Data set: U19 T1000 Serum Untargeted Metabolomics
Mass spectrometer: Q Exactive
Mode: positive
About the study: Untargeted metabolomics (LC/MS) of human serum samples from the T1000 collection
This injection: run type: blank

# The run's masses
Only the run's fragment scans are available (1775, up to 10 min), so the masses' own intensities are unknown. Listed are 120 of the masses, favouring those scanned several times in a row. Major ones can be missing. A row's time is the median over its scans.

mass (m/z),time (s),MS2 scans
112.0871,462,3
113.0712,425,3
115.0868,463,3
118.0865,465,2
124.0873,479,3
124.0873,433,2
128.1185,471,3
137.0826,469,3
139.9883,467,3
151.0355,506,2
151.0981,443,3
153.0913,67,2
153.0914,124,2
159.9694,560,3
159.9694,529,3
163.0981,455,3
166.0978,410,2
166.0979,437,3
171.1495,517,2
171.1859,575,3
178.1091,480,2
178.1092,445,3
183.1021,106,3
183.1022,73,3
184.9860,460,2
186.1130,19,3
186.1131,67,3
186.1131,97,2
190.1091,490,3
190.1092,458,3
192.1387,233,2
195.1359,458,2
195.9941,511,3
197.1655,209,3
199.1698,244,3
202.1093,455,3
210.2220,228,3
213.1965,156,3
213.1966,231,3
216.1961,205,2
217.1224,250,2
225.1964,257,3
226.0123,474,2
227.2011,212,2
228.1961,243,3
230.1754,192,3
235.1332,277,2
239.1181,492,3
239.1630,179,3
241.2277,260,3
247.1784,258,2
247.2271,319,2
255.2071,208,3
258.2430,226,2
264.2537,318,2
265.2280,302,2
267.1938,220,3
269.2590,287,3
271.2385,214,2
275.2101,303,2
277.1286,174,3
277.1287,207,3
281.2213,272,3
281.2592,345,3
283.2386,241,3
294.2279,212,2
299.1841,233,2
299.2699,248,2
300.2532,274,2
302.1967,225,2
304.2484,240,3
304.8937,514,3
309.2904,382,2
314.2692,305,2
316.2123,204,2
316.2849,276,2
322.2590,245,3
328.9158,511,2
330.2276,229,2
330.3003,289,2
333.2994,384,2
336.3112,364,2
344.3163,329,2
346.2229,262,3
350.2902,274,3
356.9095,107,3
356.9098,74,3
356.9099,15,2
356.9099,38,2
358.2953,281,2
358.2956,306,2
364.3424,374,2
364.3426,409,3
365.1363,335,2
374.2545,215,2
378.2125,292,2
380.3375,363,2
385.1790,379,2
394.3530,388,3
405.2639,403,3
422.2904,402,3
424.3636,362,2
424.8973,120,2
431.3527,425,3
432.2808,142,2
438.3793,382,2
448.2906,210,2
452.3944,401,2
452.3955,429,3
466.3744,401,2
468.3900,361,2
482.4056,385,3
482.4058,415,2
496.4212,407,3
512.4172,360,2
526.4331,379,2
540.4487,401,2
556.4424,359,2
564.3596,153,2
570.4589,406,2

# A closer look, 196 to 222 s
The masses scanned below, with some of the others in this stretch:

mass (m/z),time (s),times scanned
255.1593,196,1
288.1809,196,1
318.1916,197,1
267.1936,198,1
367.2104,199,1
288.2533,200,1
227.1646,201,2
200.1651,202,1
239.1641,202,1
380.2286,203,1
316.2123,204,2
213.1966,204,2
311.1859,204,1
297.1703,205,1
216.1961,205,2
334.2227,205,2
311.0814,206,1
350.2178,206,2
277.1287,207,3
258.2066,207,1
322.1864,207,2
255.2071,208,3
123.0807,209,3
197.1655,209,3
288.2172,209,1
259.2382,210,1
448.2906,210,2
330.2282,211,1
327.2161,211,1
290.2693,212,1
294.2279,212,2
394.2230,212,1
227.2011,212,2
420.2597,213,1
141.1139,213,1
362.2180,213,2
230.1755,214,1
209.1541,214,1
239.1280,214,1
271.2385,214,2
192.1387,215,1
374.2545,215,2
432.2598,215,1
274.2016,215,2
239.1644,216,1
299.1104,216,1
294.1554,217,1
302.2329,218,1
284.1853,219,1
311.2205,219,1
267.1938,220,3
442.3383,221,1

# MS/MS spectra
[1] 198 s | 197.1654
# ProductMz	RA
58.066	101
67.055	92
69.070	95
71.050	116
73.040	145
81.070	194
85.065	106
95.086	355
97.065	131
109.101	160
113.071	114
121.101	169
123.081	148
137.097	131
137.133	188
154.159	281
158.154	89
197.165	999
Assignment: Tentative composition C11H21N2O+. This spectrum alone may not be enough to confirm it.
Annotated peaks: 58.066 = C3H8N+; 67.055 = C5H7+; 69.070 = C5H9+; 71.050 = C4H7O+; 73.040 = C2H5N2O+; 81.070 = C6H9+; 85.065 = C5H9O+; 95.086 = C7H11+; 97.065 = C6H9O+; 109.101 = C8H13+; 113.071 = C5H9N2O+; 121.101 = C9H13+; 137.097 = C9H13O+; 137.133 = C10H17+; 154.159 = C10H20N+; 158.154 = C9H20NO+; 197.165 = precursor

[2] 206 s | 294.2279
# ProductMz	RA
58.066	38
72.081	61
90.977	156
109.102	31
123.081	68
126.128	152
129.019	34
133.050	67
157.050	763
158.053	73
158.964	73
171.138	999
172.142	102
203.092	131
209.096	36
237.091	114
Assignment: C14H32NO5+; most likely C14H28O5 as [M+NH4]+. No structure assigned. Much of the strong signal is not assigned to this ion.

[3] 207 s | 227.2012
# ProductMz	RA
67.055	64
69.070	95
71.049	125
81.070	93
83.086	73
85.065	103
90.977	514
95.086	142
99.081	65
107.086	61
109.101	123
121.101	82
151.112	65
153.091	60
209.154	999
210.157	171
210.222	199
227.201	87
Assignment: C14H27O2+; most likely C14H26O2 as [M+H]+. No structure assigned. Much of the strong signal is not assigned to this ion.

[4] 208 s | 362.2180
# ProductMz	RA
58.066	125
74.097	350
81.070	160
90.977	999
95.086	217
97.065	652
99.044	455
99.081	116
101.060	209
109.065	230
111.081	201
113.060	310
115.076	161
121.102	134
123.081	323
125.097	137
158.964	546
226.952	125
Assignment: Tentative composition C17H32NO7+.
Annotated peaks: 81.070 = C6H9+; 95.086 = C7H11+; 97.065 = C6H9O+; 99.044 = C5H7O2+; 99.081 = C6H11O+; 101.060 = C5H9O2+; 109.065 = C7H9O+; 111.081 = C7H11O+; 113.060 = C6H9O2+; 115.076 = C6H11O2+; 121.102 = C9H13+; 125.097 = C8H13O+

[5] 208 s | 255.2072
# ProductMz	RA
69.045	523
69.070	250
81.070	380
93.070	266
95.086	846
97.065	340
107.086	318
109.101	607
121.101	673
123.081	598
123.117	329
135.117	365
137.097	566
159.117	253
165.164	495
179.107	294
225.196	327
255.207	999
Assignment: Tentative composition C14H27N2O2+. A better scan would help confirm this.
Annotated peaks: 69.045 = C3H5N2+; 69.070 = C5H9+; 81.070 = C6H9+; 93.070 = C7H9+; 95.086 = C7H11+; 97.065 = C6H9O+; 107.086 = C8H11+; 109.101 = C8H13+; 121.101 = C9H13+; 123.117 = C9H15+; 135.117 = C10H15+; 137.097 = C9H13O+; 159.117 = C12H15+; 165.164 = C12H21+; 225.196 = C13H25N2O+; 255.207 = precursor

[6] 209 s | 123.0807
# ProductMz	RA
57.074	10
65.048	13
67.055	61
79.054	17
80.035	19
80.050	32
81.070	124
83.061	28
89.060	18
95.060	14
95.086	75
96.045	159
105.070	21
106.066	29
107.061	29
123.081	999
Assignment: Ion formula C8H11O+; adduct and structure open.

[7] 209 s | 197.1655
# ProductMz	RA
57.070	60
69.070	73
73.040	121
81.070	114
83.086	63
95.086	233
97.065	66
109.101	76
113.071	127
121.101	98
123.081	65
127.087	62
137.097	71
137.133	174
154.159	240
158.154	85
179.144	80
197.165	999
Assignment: Tentative composition C11H21N2O+. A better scan would help confirm this.
Annotated peaks: 57.070 = C4H9+; 69.070 = C5H9+; 73.040 = C2H5N2O+; 81.070 = C6H9+; 83.086 = C6H11+; 95.086 = C7H11+; 97.065 = C6H9O+; 109.101 = C8H13+; 113.071 = C5H9N2O+; 121.101 = C9H13+; 127.087 = C6H11N2O+; 137.097 = C9H13O+; 137.133 = C10H17+; 154.159 = C10H20N+; 158.154 = C9H20NO+; 197.165 = precursor

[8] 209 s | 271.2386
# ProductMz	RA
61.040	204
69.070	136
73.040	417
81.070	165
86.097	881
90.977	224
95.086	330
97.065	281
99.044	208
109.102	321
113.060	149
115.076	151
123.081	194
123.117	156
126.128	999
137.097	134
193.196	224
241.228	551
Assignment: Ion C15H31N2O2+; neutral C15H30N2O2, RDBE 2; structure open.
Annotated peaks: 69.070 = C5H9+; 73.040 = C2H5N2O+; 81.070 = C6H9+; 86.097 = C5H12N+; 95.086 = C7H11+; 97.065 = C6H9O+; 99.044 = C5H7O2+; 109.102 = C8H13+; 113.060 = C6H9O2+; 115.076 = C6H11O2+; 123.117 = C9H15+; 126.128 = C8H16N+; 137.097 = C9H13O+; 193.196 = C14H25+; 241.228 = C14H29N2O+

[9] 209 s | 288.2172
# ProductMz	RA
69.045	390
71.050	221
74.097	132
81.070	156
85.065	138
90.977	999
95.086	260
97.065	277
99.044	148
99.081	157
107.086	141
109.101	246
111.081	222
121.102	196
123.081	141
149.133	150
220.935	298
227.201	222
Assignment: Tentative composition C15H30NO4+.
Annotated peaks: 71.050 = C4H7O+; 74.097 = C4H12N+; 81.070 = C6H9+; 85.065 = C5H9O+; 95.086 = C7H11+; 97.065 = C6H9O+; 99.044 = C5H7O2+; 99.081 = C6H11O+; 107.086 = C8H11+; 109.101 = C8H13+; 111.081 = C7H11O+; 121.102 = C9H13+; 149.133 = C11H17+; 227.201 = C14H27O2+

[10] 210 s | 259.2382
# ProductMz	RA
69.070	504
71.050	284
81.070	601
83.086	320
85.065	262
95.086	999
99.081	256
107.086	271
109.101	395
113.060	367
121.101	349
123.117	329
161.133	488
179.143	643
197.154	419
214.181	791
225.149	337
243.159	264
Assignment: Tentative composition C14H31N2O2+. This spectrum alone may not be enough to confirm it.
Annotated peaks: 69.070 = C5H9+; 71.050 = C4H7O+; 81.070 = C6H9+; 83.086 = C6H11+; 85.065 = C5H9O+; 95.086 = C7H11+; 99.081 = C6H11O+; 107.086 = C8H11+; 109.101 = C8H13+; 113.060 = C6H9O2+; 121.101 = C9H13+; 123.117 = C9H15+; 214.181 = C12H24NO2+

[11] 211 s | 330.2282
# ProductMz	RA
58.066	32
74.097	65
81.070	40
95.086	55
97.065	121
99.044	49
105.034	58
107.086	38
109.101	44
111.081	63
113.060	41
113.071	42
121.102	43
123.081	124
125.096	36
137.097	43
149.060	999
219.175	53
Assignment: Tentative composition C17H32NO5+.
Annotated peaks: 74.097 = C4H12N+; 95.086 = C7H11+; 97.065 = C6H9O+; 99.044 = C5H7O2+; 105.034 = C7H5O+; 109.101 = C8H13+; 111.081 = C7H11O+; 113.060 = C6H9O2+; 121.102 = C9H13+; 137.097 = C9H13O+; 149.060 = C9H9O2+; 219.175 = C15H23O+

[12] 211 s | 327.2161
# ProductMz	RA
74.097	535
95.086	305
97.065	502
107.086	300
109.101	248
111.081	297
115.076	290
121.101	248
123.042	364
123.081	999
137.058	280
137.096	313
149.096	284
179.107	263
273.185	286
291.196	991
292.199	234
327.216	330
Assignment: C18H31O5+; most likely C18H30O5 as [M+H]+. No structure assigned.
Annotated peaks: 95.086 = C7H11+; 97.065 = C6H9O+; 107.086 = C8H11+; 109.101 = C8H13+; 111.081 = C7H11O+; 115.076 = C6H11O2+; 121.101 = C9H13+; 137.096 = C9H13O+; 149.096 = C10H13O+; 179.107 = C11H15O2+; 273.185 = C18H25O2+; 291.196 = C18H27O3+; 327.216 = precursor

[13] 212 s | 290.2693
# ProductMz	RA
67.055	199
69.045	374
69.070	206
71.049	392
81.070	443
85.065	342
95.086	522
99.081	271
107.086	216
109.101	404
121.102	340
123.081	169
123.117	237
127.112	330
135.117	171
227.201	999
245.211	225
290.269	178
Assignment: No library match. Ranked ion formulas (unconfirmed): C16H36NO3+ 0.77. If C16H36NO3+: assigned ions: 245.211 C14H29O3+, 227.201 C14H27O2+, 135.117 C10H15+, 127.112 C8H15O+, 123.117 C9H15+, 121.102 C9H13+, 109.101 C8H13+, 107.086 C8H11+, 99.081 C6H11O+, 95.086 C7H11+, 85.065 C5H9O+, 81.070 C6H9+, 71.049 C4H7O+, 69.070 C5H9+, 67.055 C5H7+. Neutral losses: C2H7N to 245.211.

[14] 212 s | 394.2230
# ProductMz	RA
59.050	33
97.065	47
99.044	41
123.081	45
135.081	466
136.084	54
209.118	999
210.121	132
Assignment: Tentatively Bisphenol A bis(2,3-dihydroxypropyl) ether, CC(C)(c1ccc(OCC(O)CO)cc1)c1ccc(OCC(O)CO)cc1 (C21H28O6, [M+NH4]+). Class: Benzene and substituted derivatives.
Annotated peaks: 97.065 = C6H9O+; 99.044 = C5H7O2+; 135.081 = C9H11O+; 209.118 = C12H17O3+
Ranked candidates for C21H28O6 [M+NH4]+: Bisphenol A bis(2,3-dihydroxypropyl) ether, CC(C)(c1ccc(OCC(O)CO)cc1)c1ccc(OCC(O)CO)cc1 59%; CC(C)(c1ccccc1OCC(O)CO)c1ccccc1OCC(O)CO 5%; other 36%

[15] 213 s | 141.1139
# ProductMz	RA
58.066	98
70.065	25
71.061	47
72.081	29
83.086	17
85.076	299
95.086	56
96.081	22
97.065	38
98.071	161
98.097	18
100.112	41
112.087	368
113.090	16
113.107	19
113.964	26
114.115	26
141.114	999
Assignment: C6H13N4+; most likely C6H12N4 as [M+H]+. No structure assigned.
Annotated peaks: 58.066 = C3H8N+; 70.065 = C4H8N+; 71.061 = C3H7N2+; 72.081 = C4H10N+; 85.076 = C4H9N2+; 98.071 = C4H8N3+; 112.087 = C5H10N3+; 141.114 = precursor

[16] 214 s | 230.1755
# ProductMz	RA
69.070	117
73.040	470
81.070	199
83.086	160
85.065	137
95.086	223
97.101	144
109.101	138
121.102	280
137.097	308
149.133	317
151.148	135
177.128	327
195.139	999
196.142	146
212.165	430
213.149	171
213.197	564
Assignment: Ion formula C12H24NO3+; adduct and structure open.
Annotated peaks: 69.070 = C5H9+; 81.070 = C6H9+; 83.086 = C6H11+; 85.065 = C5H9O+; 95.086 = C7H11+; 97.101 = C7H13+; 109.101 = C8H13+; 121.102 = C9H13+; 137.097 = C9H13O+; 149.133 = C11H17+; 151.148 = C11H19+; 177.128 = C12H17O+; 195.139 = C12H19O2+; 212.165 = C12H22NO2+; 213.149 = C12H21O3+

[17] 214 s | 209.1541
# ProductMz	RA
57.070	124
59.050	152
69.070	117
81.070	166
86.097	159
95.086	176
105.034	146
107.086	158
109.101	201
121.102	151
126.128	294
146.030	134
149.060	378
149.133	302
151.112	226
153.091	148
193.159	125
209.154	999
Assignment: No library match. Formula: undetermined. Neutral losses: C4H8 to 153.091, C2H4O2 to 149.133. By mass alone: 151.112 C10H15O+, 149.133 C11H17+, 121.102 C9H13+, 109.101 C8H13+, 107.086 C8H11+, 95.086 C7H11+, 86.097 C5H12N+, 81.070 C6H9+, 69.070 C5H9+, 59.050 C3H7O+, 57.070 C4H9+.

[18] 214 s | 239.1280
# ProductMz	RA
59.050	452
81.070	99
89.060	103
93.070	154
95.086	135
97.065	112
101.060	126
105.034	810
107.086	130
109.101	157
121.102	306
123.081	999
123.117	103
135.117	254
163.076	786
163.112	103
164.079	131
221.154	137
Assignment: C13H19O4+; most likely C13H18O4 as [M+H]+. No structure assigned.
Annotated peaks: 59.050 = C3H7O+; 81.070 = C6H9+; 89.060 = C4H9O2+; 93.070 = C7H9+; 95.086 = C7H11+; 97.065 = C6H9O+; 101.060 = C5H9O2+; 105.034 = C7H5O+; 107.086 = C8H11+; 109.101 = C8H13+; 121.102 = C9H13+; 123.117 = C9H15+; 135.117 = C10H15+; 163.076 = C10H11O2+; 163.112 = C11H15O+

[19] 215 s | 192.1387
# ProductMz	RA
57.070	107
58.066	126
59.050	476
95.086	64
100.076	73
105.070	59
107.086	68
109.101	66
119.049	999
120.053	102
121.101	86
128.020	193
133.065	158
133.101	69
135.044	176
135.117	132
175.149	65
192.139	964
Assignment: Tentative composition C12H18NO+. This spectrum alone may not be enough to confirm it.
Annotated peaks: 57.070 = C4H9+; 58.066 = C3H8N+; 59.050 = C3H7O+; 95.086 = C7H11+; 100.076 = C5H10NO+; 105.070 = C8H9+; 107.086 = C8H11+; 109.101 = C8H13+; 119.049 = C8H7O+; 121.101 = C9H13+; 133.065 = C9H9O+; 133.101 = C10H13+; 135.117 = C10H15+; 192.139 = precursor
Ranked candidates for C12H17NO [M+H]+: DEET, CCN(CC)C(=O)c1cccc(C)c1 31%; other 69%

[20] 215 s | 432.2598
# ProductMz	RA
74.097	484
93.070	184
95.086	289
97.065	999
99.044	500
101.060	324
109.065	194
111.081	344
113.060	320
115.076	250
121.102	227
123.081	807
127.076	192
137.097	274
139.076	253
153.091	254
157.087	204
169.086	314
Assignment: Tentative composition C21H38NO8+.
Annotated peaks: 93.070 = C7H9+; 95.086 = C7H11+; 97.065 = C6H9O+; 99.044 = C5H7O2+; 101.060 = C5H9O2+; 109.065 = C7H9O+; 111.081 = C7H11O+; 113.060 = C6H9O2+; 115.076 = C6H11O2+; 121.102 = C9H13+; 127.076 = C7H11O2+; 137.097 = C9H13O+; 139.076 = C8H11O2+; 153.091 = C9H13O2+; 157.087 = C8H13O3+; 169.086 = C9H13O3+

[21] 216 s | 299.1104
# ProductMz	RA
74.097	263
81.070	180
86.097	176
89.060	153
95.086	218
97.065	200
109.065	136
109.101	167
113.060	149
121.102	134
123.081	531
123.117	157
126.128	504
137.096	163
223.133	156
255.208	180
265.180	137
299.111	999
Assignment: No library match. Formula: undetermined. By mass alone: 137.096 C9H13O+, 121.102 C9H13+, 113.060 C6H9O2+, 109.101 C8H13+, 109.065 C7H9O+, 97.065 C6H9O+, 95.086 C7H11+, 89.060 C4H9O2+, 86.097 C5H12N+, 81.070 C6H9+, 74.097 C4H12N+.

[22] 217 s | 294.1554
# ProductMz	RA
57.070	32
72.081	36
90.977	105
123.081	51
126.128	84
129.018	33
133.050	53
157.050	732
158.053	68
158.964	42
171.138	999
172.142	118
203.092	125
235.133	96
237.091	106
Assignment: Tentatively Triethyl citrate, CCOC(=O)CC(O)(CC(=O)OCC)C(=O)OCC (C12H20O7, [M+NH4]+).
Annotated peaks: 133.050 = C5H9O4+; 157.050 = C7H9O4+; 171.138 = C10H19O2+; 203.092 = C9H15O5+
Ranked candidates for C12H20O7 [M+NH4]+: Triethyl citrate, CCOC(=O)CC(O)(CC(=O)OCC)C(=O)OCC 65%; CCOC(=O)C1OC(C)(OCC)OC1C(=O)OCC 7%; triethyl 1-hydroxypropane-1,2,3-tricarboxylate, CCOC(=O)CC(C(=O)OCC)C(O)C(=O)OCC 4%; other 24%

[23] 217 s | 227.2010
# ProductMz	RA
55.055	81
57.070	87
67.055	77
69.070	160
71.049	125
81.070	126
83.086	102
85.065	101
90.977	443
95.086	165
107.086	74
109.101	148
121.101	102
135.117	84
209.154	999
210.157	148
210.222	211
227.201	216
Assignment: C14H27O2+; most likely C14H26O2 as [M+H]+. No structure assigned. Much of the strong signal is not assigned to this ion.

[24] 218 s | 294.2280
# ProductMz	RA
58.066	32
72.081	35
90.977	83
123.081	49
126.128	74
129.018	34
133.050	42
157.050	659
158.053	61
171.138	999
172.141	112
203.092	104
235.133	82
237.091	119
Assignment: C14H32NO5+; most likely C14H28O5 as [M+NH4]+. No structure assigned. Much of the strong signal is not assigned to this ion.

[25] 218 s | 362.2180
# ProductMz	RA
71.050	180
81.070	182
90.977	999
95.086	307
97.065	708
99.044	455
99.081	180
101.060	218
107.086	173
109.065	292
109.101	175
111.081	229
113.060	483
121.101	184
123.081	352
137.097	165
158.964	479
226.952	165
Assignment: C17H32NO7+; most likely C17H28O7 as [M+NH4]+. No structure assigned.
Annotated peaks: 71.050 = C4H7O+; 81.070 = C6H9+; 95.086 = C7H11+; 97.065 = C6H9O+; 99.044 = C5H7O2+; 99.081 = C6H11O+; 101.060 = C5H9O2+; 107.086 = C8H11+; 109.065 = C7H9O+; 109.101 = C8H13+; 111.081 = C7H11O+; 113.060 = C6H9O2+; 121.101 = C9H13+; 137.097 = C9H13O+

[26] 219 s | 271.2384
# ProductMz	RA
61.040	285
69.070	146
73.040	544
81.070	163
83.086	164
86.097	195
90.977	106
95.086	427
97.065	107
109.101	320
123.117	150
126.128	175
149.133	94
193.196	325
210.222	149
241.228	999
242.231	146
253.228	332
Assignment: Formula C15H30N2O2 ([M+H]+), rings plus double bonds: 2. No structure assigned.
Annotated peaks: 69.070 = C5H9+; 73.040 = C2H5N2O+; 81.070 = C6H9+; 83.086 = C6H11+; 86.097 = C5H12N+; 95.086 = C7H11+; 97.065 = C6H9O+; 109.101 = C8H13+; 123.117 = C9H15+; 126.128 = C8H16N+; 149.133 = C11H17+; 193.196 = C14H25+; 210.222 = C14H28N+; 241.228 = C14H29N2O+; 253.228 = C15H29N2O+

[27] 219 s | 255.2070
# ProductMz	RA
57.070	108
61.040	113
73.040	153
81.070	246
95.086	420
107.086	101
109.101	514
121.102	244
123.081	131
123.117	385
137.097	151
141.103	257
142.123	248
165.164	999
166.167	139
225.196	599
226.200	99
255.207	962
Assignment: Tentative composition C14H27N2O2+.
Annotated peaks: 57.070 = C4H9+; 73.040 = C2H5N2O+; 81.070 = C6H9+; 95.086 = C7H11+; 107.086 = C8H11+; 109.101 = C8H13+; 121.102 = C9H13+; 123.117 = C9H15+; 137.097 = C9H13O+; 141.103 = C7H13N2O+; 142.123 = C8H16NO+; 165.164 = C12H21+; 225.196 = C13H25N2O+; 255.207 = precursor

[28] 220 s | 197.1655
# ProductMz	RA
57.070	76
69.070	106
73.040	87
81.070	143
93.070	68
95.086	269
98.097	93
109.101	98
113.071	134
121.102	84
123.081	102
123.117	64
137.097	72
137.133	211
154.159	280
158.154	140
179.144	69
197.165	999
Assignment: Tentative composition C11H21N2O+. A better scan would help confirm this.
Annotated peaks: 57.070 = C4H9+; 69.070 = C5H9+; 73.040 = C2H5N2O+; 81.070 = C6H9+; 93.070 = C7H9+; 95.086 = C7H11+; 98.097 = C6H12N+; 109.101 = C8H13+; 113.071 = C5H9N2O+; 121.102 = C9H13+; 123.117 = C9H15+; 137.097 = C9H13O+; 137.133 = C10H17+; 154.159 = C10H20N+; 158.154 = C9H20NO+; 197.165 = precursor

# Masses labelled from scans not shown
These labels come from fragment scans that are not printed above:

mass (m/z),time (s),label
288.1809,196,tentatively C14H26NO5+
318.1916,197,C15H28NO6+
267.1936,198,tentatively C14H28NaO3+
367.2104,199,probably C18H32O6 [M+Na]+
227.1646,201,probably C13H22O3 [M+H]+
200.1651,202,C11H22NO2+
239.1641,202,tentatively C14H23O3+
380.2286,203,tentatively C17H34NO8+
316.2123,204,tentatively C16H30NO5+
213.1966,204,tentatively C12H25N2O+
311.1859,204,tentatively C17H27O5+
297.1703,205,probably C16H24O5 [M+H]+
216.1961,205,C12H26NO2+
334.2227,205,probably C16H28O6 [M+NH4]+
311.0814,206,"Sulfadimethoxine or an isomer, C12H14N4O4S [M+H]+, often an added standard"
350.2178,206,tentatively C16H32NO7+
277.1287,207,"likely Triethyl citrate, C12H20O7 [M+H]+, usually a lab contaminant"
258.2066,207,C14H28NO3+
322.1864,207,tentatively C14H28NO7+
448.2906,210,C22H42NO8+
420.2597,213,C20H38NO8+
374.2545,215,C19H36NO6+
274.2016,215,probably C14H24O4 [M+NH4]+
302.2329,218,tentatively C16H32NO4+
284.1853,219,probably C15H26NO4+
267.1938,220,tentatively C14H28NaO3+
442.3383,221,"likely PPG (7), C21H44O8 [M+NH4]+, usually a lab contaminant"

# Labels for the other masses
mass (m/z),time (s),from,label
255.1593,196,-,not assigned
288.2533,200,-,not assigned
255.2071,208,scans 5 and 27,tentatively C14H27N2O2+
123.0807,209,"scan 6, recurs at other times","probably C8H11O+ (perhaps background, or a peak's tail)"
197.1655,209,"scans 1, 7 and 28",tentatively C11H21N2O+
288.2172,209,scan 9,tentatively C15H30NO4+
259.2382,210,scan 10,tentatively C14H31N2O2+
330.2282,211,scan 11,tentatively C17H32NO5+
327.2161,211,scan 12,probably C18H30O5 [M+H]+
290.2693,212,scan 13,not assigned
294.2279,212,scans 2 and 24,probably C14H28O5 [M+NH4]+ (the spectrum may be mixed)
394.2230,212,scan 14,"tentatively Bisphenol A bis(2,3-dihydroxypropyl) ether, C21H28O6 [M+NH4]+, usually a lab contaminant"
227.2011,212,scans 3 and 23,probably C14H26O2 [M+H]+ (the spectrum may be mixed)
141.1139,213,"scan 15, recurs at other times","probably C6H12N4 [M+H]+ (perhaps background, or a peak's tail)"
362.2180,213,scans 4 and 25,probably C17H28O7 [M+NH4]+
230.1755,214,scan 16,C12H24NO3+
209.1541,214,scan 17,not assigned
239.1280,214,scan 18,probably C13H18O4 [M+H]+
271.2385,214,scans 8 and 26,probably C15H30N2O2 [M+H]+
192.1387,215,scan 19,tentatively C12H18NO+
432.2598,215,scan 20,tentatively C21H38NO8+
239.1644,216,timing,probably [M+H-H2O]+ of the molecule that gives 274.2016 (C14H24O4)
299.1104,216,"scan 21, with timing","probably [M+Na]+ of the molecule that gives 294.1554 (tentatively Triethyl citrate), usually a lab contaminant"
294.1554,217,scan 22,"tentatively Triethyl citrate, C12H20O7 [M+NH4]+, usually a lab contaminant"
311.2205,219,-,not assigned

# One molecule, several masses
- At 215 s, 2 masses probably come from one molecule, C14H24O4: 274.2016 [M+NH4]+ and 239.1644 [M+H-H2O]+.
- At 217 s, 2 masses probably come from one molecule, tentatively Triethyl citrate (C12H20O7), usually a lab contaminant: 294.1554 [M+NH4]+ and 299.1104 [M+Na]+.